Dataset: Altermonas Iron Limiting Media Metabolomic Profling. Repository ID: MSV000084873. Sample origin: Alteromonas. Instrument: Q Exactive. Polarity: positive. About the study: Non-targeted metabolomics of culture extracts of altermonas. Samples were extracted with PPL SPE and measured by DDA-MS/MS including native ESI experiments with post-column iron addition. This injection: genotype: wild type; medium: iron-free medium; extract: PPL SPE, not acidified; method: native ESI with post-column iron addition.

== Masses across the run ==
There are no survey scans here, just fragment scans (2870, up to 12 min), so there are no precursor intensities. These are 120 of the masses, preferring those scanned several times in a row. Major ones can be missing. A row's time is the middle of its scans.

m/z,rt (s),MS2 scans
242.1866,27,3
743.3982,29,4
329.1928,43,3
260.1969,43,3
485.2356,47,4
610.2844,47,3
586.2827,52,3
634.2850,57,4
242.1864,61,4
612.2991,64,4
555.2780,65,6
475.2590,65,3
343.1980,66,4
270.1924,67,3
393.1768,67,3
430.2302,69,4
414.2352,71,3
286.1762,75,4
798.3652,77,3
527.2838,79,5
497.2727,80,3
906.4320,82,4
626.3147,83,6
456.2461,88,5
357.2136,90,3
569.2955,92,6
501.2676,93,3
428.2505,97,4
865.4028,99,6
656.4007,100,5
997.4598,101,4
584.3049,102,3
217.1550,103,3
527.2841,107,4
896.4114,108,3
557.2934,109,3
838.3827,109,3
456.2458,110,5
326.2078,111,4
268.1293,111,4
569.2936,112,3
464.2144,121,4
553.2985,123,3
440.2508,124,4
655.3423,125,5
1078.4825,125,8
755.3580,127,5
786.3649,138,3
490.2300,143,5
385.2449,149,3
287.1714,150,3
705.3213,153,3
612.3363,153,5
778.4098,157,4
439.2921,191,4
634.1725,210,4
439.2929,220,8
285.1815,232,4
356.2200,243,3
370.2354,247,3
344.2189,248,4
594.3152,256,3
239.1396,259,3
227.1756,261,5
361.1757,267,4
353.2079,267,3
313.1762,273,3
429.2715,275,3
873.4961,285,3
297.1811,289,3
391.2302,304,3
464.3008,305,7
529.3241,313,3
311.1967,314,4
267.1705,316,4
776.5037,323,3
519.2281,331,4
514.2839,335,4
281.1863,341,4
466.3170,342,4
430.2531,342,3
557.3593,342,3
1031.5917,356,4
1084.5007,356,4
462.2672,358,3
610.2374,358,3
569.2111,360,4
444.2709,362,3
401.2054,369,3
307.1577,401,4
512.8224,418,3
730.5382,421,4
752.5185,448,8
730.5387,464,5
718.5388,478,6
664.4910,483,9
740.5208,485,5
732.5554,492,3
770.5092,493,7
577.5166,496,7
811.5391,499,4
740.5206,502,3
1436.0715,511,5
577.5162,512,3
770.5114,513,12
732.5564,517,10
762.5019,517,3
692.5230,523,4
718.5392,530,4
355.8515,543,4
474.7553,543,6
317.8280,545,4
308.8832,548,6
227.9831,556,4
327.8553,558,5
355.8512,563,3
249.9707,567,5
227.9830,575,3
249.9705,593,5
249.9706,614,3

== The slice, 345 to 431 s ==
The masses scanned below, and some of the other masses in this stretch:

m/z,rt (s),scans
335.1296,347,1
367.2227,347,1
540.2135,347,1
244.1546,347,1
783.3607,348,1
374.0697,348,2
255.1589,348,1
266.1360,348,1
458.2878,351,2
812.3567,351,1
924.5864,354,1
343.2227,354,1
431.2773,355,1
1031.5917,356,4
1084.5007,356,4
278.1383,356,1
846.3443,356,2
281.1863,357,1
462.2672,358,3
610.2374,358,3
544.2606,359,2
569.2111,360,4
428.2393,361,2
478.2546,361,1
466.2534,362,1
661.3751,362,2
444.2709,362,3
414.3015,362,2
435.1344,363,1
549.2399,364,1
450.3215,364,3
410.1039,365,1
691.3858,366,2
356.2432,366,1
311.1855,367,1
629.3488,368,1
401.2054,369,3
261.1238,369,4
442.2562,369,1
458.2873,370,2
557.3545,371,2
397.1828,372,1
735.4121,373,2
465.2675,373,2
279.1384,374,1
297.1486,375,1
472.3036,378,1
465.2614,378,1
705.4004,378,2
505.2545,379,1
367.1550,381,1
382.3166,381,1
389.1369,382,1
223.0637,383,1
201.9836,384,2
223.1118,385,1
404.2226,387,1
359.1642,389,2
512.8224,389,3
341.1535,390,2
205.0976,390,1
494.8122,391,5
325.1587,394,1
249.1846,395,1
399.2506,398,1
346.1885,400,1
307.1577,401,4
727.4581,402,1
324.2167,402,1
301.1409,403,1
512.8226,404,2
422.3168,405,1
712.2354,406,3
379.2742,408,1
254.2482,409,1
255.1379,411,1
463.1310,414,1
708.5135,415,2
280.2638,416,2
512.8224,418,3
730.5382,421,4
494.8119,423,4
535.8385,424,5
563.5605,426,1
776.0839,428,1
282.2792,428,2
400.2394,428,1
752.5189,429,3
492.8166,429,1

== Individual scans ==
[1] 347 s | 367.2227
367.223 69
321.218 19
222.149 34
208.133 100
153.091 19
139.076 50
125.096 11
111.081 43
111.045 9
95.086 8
C19H31N2O5+; most likely C19H30N2O5 as [M+H]+. No structure assigned. (p = 0.86).
Annotated peaks: 367.223 = precursor | 321.218 = C18H29N2O3+ (loss of CH2O2) | 222.149 = C13H20NO2+ | 208.133 = C12H18NO2+ | 153.091 = C9H13O2+ | 139.076 = C8H11O2+ | 125.096 = C8H13O+ | 111.081 = C7H11O+ | 111.045 = C6H7O2+ | 95.086 = C7H11+

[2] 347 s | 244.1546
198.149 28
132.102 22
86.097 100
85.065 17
The ion is C12H22NO4+. (p = 1.00).
Annotated peaks: 198.149 = C11H20NO2+ (loss of CH2O2) | 132.102 = C6H14NO2+ | 86.097 = C5H12N+ | 85.065 = C5H9O+

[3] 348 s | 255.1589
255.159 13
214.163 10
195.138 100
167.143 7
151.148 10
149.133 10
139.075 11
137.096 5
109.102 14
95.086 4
The ion is C14H23O4+. (p = 0.99).
Annotated peaks: 255.159 = precursor | 195.138 = C12H19O2+ (loss of C2H4O2) | 167.143 = C11H19O+ (loss of C3H4O3) | 151.148 = C11H19+ | 149.133 = C11H17+ | 139.075 = C8H11O2+ | 137.096 = C9H13O+ | 109.102 = C8H13+ | 95.086 = C7H11+

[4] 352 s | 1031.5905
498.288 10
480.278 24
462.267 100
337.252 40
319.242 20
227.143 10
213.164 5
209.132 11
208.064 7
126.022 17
The ion is C52H91N2O14S2+. (p = 1.00).
Annotated peaks: 462.267 = C26H40NO4S+ | 227.143 = C16H19O+ | 213.164 = C16H21+ | 208.064 = C7H14NO4S+ | 126.022 = C2H8NO3S+

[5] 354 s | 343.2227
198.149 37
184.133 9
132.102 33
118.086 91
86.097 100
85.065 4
C17H31N2O5+; most likely C17H30N2O5 as [M+H]+. No structure assigned. (p = 1.00). Likely class: Carboxylic acids and derivatives.
Annotated peaks: 198.149 = C11H20NO2+ | 184.133 = C10H18NO2+ | 132.102 = C6H14NO2+ | 118.086 = C5H12NO2+ | 86.097 = C5H12N+ | 85.065 = C5H9O+
Ranked candidates for C17H30N2O5 [M+H]+: CC(C)CC(=O)C(=O)NC(CC(C)C)C(=O)NC(C(=O)O)C(C)C (in silico): 0.07 | CCC(C)C(=O)C(=O)NC(CC(C)C)C(=O)NC(C(=O)O)C(C)C (in silico): 0.03 | something else: 0.90

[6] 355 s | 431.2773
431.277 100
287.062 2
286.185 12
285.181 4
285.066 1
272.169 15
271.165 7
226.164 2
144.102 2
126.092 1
Small ions: 144.102 C7H14NO2+, 126.092 C7H12NO+. No confident formula. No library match.

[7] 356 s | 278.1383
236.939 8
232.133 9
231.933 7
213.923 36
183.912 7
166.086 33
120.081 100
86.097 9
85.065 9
C15H20NO4+; most likely C15H19NO4 as [M+H]+. No structure assigned. (p = 0.95).
Annotated peaks: 232.133 = C14H18NO2+ (loss of CH2O2) | 166.086 = C9H12NO2+ | 120.081 = C8H10N+ | 86.097 = C5H12N+ | 85.065 = C5H9O+
Ranked candidates for C15H19NO4 [M+H]+: CC(C)CC(=O)C(=O)NC(Cc1ccccc1)C(=O)O (in silico): 0.07 | 2-(5-oxohexanoylamino)-3-phenylpropanoic acid, CC(=O)CCCC(=O)NC(Cc1ccccc1)C(=O)O: 0.05 | something else: 0.88

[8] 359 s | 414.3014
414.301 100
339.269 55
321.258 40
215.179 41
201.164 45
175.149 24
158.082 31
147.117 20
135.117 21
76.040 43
The ion is C26H40NO3+. (p = 1.00). Likely class: Steroids and steroid derivatives.
Annotated peaks: 414.301 = precursor | 339.269 = C24H35O+ (loss of C2H5NO2) | 321.258 = C24H33+ (loss of C2H7NO3) | 215.179 = C16H23+ | 201.164 = C15H21+ | 175.149 = C13H19+ | 158.082 = C7H12NO3+ | 147.117 = C11H15+ | 135.117 = C10H15+ | 76.040 = C2H6NO2+

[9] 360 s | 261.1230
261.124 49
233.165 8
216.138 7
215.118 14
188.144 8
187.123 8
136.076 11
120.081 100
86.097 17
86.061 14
The ion is C14H17N2O3+. (p = 1.00).
Annotated peaks: 261.124 = precursor | 215.118 = C13H15N2O+ (loss of CH2O2) | 187.123 = C12H15N2+ (loss of C2H2O3) | 136.076 = C8H10NO+ | 120.081 = C8H10N+ | 86.097 = C5H12N+ | 86.061 = C4H8NO+

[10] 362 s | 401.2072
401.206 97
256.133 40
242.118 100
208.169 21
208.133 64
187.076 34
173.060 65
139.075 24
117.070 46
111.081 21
C22H29N2O5+; most likely C22H28N2O5 as [M+H]+. No structure assigned. (p = 0.82).
Annotated peaks: 401.206 = precursor | 256.133 = C16H18NO2+ | 242.118 = C15H16NO2+ | 208.169 = C13H22NO+ | 208.133 = C12H18NO2+ | 187.076 = C12H11O2+ | 173.060 = C11H9O2+ | 139.075 = C8H11O2+ | 117.070 = C9H9+ | 111.081 = C7H11O+

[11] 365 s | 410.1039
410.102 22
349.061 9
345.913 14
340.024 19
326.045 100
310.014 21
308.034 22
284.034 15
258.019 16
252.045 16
Probably not a sample metabolite as such: iron adduct ion, FeC18H26O7+. (p = 0.74)

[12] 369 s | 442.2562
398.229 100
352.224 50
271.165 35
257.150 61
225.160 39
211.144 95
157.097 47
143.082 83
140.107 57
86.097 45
The ion is C21H36N3O7+. (p = 0.93).
Annotated peaks: 398.229 = C19H32N3O6+ (loss of C2H4O) | 352.224 = C18H30N3O4+ (loss of C3H6O3) | 271.165 = C13H23N2O4+ | 257.150 = C12H21N2O4+ | 225.160 = C12H21N2O2+ | 211.144 = C11H19N2O2+ | 157.097 = C7H13N2O2+ | 143.082 = C6H11N2O2+ | 140.107 = C8H14NO+ | 86.097 = C5H12N+

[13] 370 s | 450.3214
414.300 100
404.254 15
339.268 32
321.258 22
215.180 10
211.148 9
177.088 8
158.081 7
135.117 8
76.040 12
Glycoursodeoxycholic acid, CC(CCC(=O)NCC(=O)O)C1CCC2C3C(O)CC4CC(O)CCC4(C)C3CCC12C or a close isomer (C26H43NO5, [M+H]+). (p = 0.97).
Annotated peaks: 414.300 = C26H40NO3+ (loss of 2 H2O) | 339.268 = C24H35O+ | 321.258 = C24H33+ | 215.180 = C16H23+ | 211.148 = C16H19+ | 158.081 = C7H12NO3+ | 135.117 = C10H15+ | 76.040 = C2H6NO2+

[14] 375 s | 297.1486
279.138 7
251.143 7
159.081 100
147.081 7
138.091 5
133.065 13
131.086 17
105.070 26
The ion is C19H21O3+. (p = 0.99).
Annotated peaks: 279.138 = C19H19O2+ (loss of H2O) | 251.143 = C18H19O+ (loss of CH2O2) | 159.081 = C11H11O+ | 147.081 = C10H11O+ | 133.065 = C9H9O+ | 131.086 = C10H11+ | 105.070 = C8H9+

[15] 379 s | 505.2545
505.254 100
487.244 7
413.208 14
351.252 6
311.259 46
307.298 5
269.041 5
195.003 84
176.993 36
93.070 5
Lipid LPG 16:1 (C22H43O9P, [M+Na]+); chains and positions are not fixed. (p = 0.96).
Annotated peaks: 505.254 = precursor | 487.244 = C22H41NaO8P+ (loss of H2O) | 351.252 = C19H36NaO4+ | 311.259 = C19H35O3+ | 307.298 = C19H40NaO+ | 269.041 = C6H15NaO8P+ | 195.003 = C3H9NaO6P+ | 176.993 = C3H7NaO5P+ | 93.070 = C7H9+

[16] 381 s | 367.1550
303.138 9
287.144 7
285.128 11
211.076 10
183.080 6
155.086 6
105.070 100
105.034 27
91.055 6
Tentative composition C22H23O5+. (p = 0.56).
Annotated peaks: 303.138 = C21H19O2+ (loss of CH2O2 + H2O) | 287.144 = C21H19O+ (loss of CH4O4) | 285.128 = C21H17O+ | 211.076 = C14H11O2+ | 183.080 = C13H11O+ | 155.086 = C12H11+ | 105.070 = C8H9+ | 105.034 = C7H5O+ | 91.055 = C7H7+

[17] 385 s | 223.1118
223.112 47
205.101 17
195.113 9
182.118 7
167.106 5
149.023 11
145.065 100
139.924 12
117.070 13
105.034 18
The ion is C16H15O+. (p = 1.00).
Annotated peaks: 223.112 = precursor | 205.101 = C16H13+ (loss of H2O) | 145.065 = C10H9O+ (loss of C6H6) | 117.070 = C9H9+ | 105.034 = C7H5O+

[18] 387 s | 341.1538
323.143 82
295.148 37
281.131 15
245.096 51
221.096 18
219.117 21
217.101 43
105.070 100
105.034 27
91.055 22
The ion is C24H21O2+. (p = 0.99).
Annotated peaks: 323.143 = C24H19O+ (loss of H2O) | 295.148 = C23H19+ (loss of CH2O2) | 245.096 = C18H13O+ (loss of C6H8O) | 221.096 = C16H13O+ | 219.117 = C17H15+ | 217.101 = C17H13+ | 105.070 = C8H9+ | 105.034 = C7H5O+ | 91.055 = C7H7+

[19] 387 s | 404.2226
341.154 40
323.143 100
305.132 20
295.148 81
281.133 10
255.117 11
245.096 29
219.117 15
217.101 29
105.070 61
C26H30NO3+; most likely C26H26O3 as [M+NH4]+. No structure assigned. (p = 0.93).
Annotated peaks: 341.154 = C24H21O2+ | 323.143 = C24H19O+ | 305.132 = C24H17+ | 295.148 = C23H19+ | 255.117 = C20H15+ | 245.096 = C18H13O+ | 219.117 = C17H15+ | 217.101 = C17H13+ | 105.070 = C8H9+

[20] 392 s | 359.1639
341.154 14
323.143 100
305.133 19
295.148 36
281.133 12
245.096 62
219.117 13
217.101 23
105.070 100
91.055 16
C24H23O3+; most likely C24H22O3 as [M+H]+. No structure assigned. (p = 0.96).
Annotated peaks: 341.154 = C24H21O2+ (loss of H2O) | 323.143 = C24H19O+ (loss of 2 H2O) | 305.133 = C24H17+ (loss of 3 H2O) | 295.148 = C23H19+ (loss of CH2O2 + H2O) | 281.133 = C22H17+ (loss of C2H6O3) | 245.096 = C18H13O+ | 219.117 = C17H15+ | 217.101 = C17H13+ | 105.070 = C8H9+ | 91.055 = C7H7+

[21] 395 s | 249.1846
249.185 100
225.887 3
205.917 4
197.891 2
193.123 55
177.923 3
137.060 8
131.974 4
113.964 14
Tentative composition C16H25O2+. (p = 0.63).
Annotated peaks: 249.185 = precursor | 193.123 = C12H17O2+ (loss of C4H8) | 137.060 = C8H9O2+

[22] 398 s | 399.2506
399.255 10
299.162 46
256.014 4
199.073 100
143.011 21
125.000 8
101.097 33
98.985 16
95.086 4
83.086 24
C18H39O7P, [M+H]+: Tri(butoxyethyl)phosphate or an isomer (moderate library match). CCCCOCCOP(=O)(OCCOCCCC)OCCOCCCC.
Annotated peaks: 399.255 = precursor | 299.162 = C12H28O6P+ | 199.073 = C6H16O5P+ | 143.011 = C2H8O5P+ | 125.000 = C2H6O4P+ | 101.097 = C6H13O+ | 98.985 = H4O4P+ | 83.086 = C6H11+

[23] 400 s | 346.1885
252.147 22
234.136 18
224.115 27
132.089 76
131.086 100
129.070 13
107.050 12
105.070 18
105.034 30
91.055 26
Tentative composition C24H25O2+. The selected precursor is its M+1 isotope peak. (p = 0.61)

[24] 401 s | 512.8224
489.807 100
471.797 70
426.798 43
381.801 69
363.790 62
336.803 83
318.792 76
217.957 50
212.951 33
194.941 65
Likely inorganic or metal-containing ion. (p = 0.80)

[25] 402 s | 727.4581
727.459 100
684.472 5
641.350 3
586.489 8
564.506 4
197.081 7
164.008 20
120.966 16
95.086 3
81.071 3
Tentative composition C37H68NaO12+. Another ion of the same compound would help confirm this. (p = 0.56).
Annotated peaks: 727.459 = precursor | 641.350 = C31H54NaO12+ (loss of C6H14) | 197.081 = C10H13O4+ | 164.008 = C6H5NaO4+• | 95.086 = C7H11+ | 81.071 = C6H9+

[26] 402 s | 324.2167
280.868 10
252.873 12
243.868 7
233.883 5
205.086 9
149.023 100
C18H30NO4+; most likely C18H26O4 as [M+NH4]+. No structure assigned. (p = 0.91). Likely class: Benzene and substituted derivatives.
Annotated peaks: 149.023 = C8H5O3+
Ranked candidates for C18H26O4 [M+NH4]+: 1-O-butyl 2-O-hexyl benzene-1,2-dicarboxylate, CCCCCCOC(=O)c1ccccc1C(=O)OCCCC: 0.12 | something else: 0.88

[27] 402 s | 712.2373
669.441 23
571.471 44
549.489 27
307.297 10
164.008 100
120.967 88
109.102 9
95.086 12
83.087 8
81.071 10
Small ions: 95.086 C7H11+, 81.071 C6H9+. No confident formula. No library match.

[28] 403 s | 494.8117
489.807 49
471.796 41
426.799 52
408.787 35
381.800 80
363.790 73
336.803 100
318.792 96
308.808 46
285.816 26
Likely inorganic or metal-containing ion. (p = 0.80)

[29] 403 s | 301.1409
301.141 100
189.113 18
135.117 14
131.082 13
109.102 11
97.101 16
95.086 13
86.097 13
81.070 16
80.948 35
Small ions: 135.117 C10H15+, 131.082 C5H11N2O2+, 109.102 C8H13+, 97.101 C7H13+, 95.086 C7H11+, 86.097 C5H12N+, 81.070 C6H9+. No confident formula. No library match.

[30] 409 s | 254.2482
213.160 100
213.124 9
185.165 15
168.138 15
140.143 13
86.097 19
Small ions: 168.138 C10H18NO+, 140.143 C9H18N+, 86.097 C5H12N+. No confident formula. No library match.

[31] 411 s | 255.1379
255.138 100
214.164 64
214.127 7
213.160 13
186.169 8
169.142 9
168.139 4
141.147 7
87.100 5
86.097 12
Small ions: 86.097 C5H12N+. No confident formula. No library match.

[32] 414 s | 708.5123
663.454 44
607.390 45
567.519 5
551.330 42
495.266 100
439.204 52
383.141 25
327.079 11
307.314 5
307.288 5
Mass differences fit C2H7N to 663.454. Tentative formulas, best first: C44H71NO4P+ 0.17. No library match.

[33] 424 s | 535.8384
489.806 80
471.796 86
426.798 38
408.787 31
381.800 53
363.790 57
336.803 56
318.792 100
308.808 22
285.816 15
Likely inorganic or metal-containing ion. (p = 0.80)

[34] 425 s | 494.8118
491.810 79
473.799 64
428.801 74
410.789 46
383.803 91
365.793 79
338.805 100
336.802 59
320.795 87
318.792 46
Likely inorganic or metal-containing ion. (p = 0.80)

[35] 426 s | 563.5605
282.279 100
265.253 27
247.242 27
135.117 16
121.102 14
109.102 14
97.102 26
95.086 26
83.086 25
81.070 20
Small ions: 135.117 C10H15+, 121.102 C9H13+, 109.102 C8H13+, 97.102 C7H13+, 95.086 C7H11+, 83.086 C6H11+, 81.070 C6H9+. No confident formula. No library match.

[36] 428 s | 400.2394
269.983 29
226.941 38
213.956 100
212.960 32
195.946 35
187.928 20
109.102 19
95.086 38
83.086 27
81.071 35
Small ions: 109.102 C8H13+, 95.086 C7H11+, 83.086 C6H11+, 81.071 C6H9+. No confident formula. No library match.

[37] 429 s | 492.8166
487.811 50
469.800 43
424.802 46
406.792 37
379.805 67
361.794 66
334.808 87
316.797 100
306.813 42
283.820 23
Likely inorganic or metal-containing ion. (p = 0.80)

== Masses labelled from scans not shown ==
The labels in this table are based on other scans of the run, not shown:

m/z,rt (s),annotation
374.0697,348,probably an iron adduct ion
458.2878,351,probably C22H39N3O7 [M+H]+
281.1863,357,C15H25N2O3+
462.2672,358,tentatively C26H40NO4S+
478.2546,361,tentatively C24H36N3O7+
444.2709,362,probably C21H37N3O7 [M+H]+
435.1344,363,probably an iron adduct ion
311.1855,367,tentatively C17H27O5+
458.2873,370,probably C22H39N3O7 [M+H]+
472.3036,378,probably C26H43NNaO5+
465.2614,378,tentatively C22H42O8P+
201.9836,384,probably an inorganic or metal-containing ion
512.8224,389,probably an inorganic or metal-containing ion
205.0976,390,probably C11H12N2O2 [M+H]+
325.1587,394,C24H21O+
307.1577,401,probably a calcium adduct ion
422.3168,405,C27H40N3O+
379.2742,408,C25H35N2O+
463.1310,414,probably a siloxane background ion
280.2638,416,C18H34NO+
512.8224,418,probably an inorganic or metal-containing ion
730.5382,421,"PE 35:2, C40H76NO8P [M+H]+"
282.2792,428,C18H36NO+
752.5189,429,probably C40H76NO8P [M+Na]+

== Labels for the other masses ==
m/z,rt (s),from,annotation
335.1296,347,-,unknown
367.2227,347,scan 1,probably C19H30N2O5 [M+H]+
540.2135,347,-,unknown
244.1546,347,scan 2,C12H22NO4+
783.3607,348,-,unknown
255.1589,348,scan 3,C14H23O4+
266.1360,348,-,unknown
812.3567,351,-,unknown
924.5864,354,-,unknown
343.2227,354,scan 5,probably C17H30N2O5 [M+H]+
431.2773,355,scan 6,unknown
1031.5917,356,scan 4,C52H91N2O14S2+
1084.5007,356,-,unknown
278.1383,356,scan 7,probably C15H19NO4 [M+H]+
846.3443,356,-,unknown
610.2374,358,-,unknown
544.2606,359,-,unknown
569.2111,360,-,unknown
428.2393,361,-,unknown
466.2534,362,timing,probably [M+Na]+ of the molecule that gives 444.2709 (C21H37N3O7)
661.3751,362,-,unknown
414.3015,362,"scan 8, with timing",probably [M+H-2H2O]+ of the molecule that gives 450.3215 (Glycoursodeoxycholic acid or an isomer)
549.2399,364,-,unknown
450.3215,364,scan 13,"Glycoursodeoxycholic acid or an isomer, C26H43NO5 [M+H]+"
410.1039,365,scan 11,probably an iron adduct ion
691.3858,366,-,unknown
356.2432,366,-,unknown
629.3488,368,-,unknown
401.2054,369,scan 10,probably C22H28N2O5 [M+H]+
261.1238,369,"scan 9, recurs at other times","C14H17N2O3+ (perhaps background, or a peak's tail)"
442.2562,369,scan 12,C21H36N3O7+
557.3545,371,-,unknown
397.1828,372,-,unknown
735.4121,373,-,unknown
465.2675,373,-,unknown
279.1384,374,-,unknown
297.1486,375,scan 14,C19H21O3+
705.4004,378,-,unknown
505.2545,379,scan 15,"LPG 16:1, C22H43O9P [M+Na]+"
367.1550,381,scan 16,tentatively C22H23O5+
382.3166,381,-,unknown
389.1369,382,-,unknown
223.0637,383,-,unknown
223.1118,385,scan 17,C16H15O+
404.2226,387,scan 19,probably C26H26O3 [M+NH4]+
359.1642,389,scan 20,probably C24H22O3 [M+H]+
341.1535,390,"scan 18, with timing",probably [M+H-H2O]+ of the molecule that gives 359.1642 (C24H22O3)
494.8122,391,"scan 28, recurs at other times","probably an inorganic or metal-containing ion (perhaps background, or a peak's tail)"
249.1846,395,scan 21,tentatively C16H25O2+
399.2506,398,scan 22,"tentatively Tri(butoxyethyl)phosphate or an isomer, C18H39O7P [M+H]+, usually a lab contaminant"
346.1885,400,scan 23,perhaps an isotope peak of C24H25O2+
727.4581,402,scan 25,tentatively C37H68NaO12+
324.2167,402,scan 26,probably C18H26O4 [M+NH4]+
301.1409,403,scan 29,unknown
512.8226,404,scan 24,probably an inorganic or metal-containing ion
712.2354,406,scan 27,unknown
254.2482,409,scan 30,unknown
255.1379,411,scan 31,unknown
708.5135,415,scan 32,unknown
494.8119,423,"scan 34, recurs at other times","probably an inorganic or metal-containing ion (perhaps background, or a peak's tail)"
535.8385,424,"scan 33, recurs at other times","probably an inorganic or metal-containing ion (perhaps background, or a peak's tail)"
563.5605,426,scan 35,unknown
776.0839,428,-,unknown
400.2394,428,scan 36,unknown
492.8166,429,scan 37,probably an inorganic or metal-containing ion

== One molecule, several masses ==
- At 362 s, 2 masses probably come from one molecule, C21H37N3O7: 444.2709 [M+H]+ and 466.2534 [M+Na]+.
- At 364 s, 2 masses probably come from one molecule, Glycoursodeoxycholic acid or an isomer (C26H43NO5): 450.3215 [M+H]+ and 414.3015 [M+H-2H2O]+.
- At 389 s, 2 masses probably come from one molecule, C24H22O3: 359.1642 [M+H]+ and 341.1535 [M+H-H2O]+.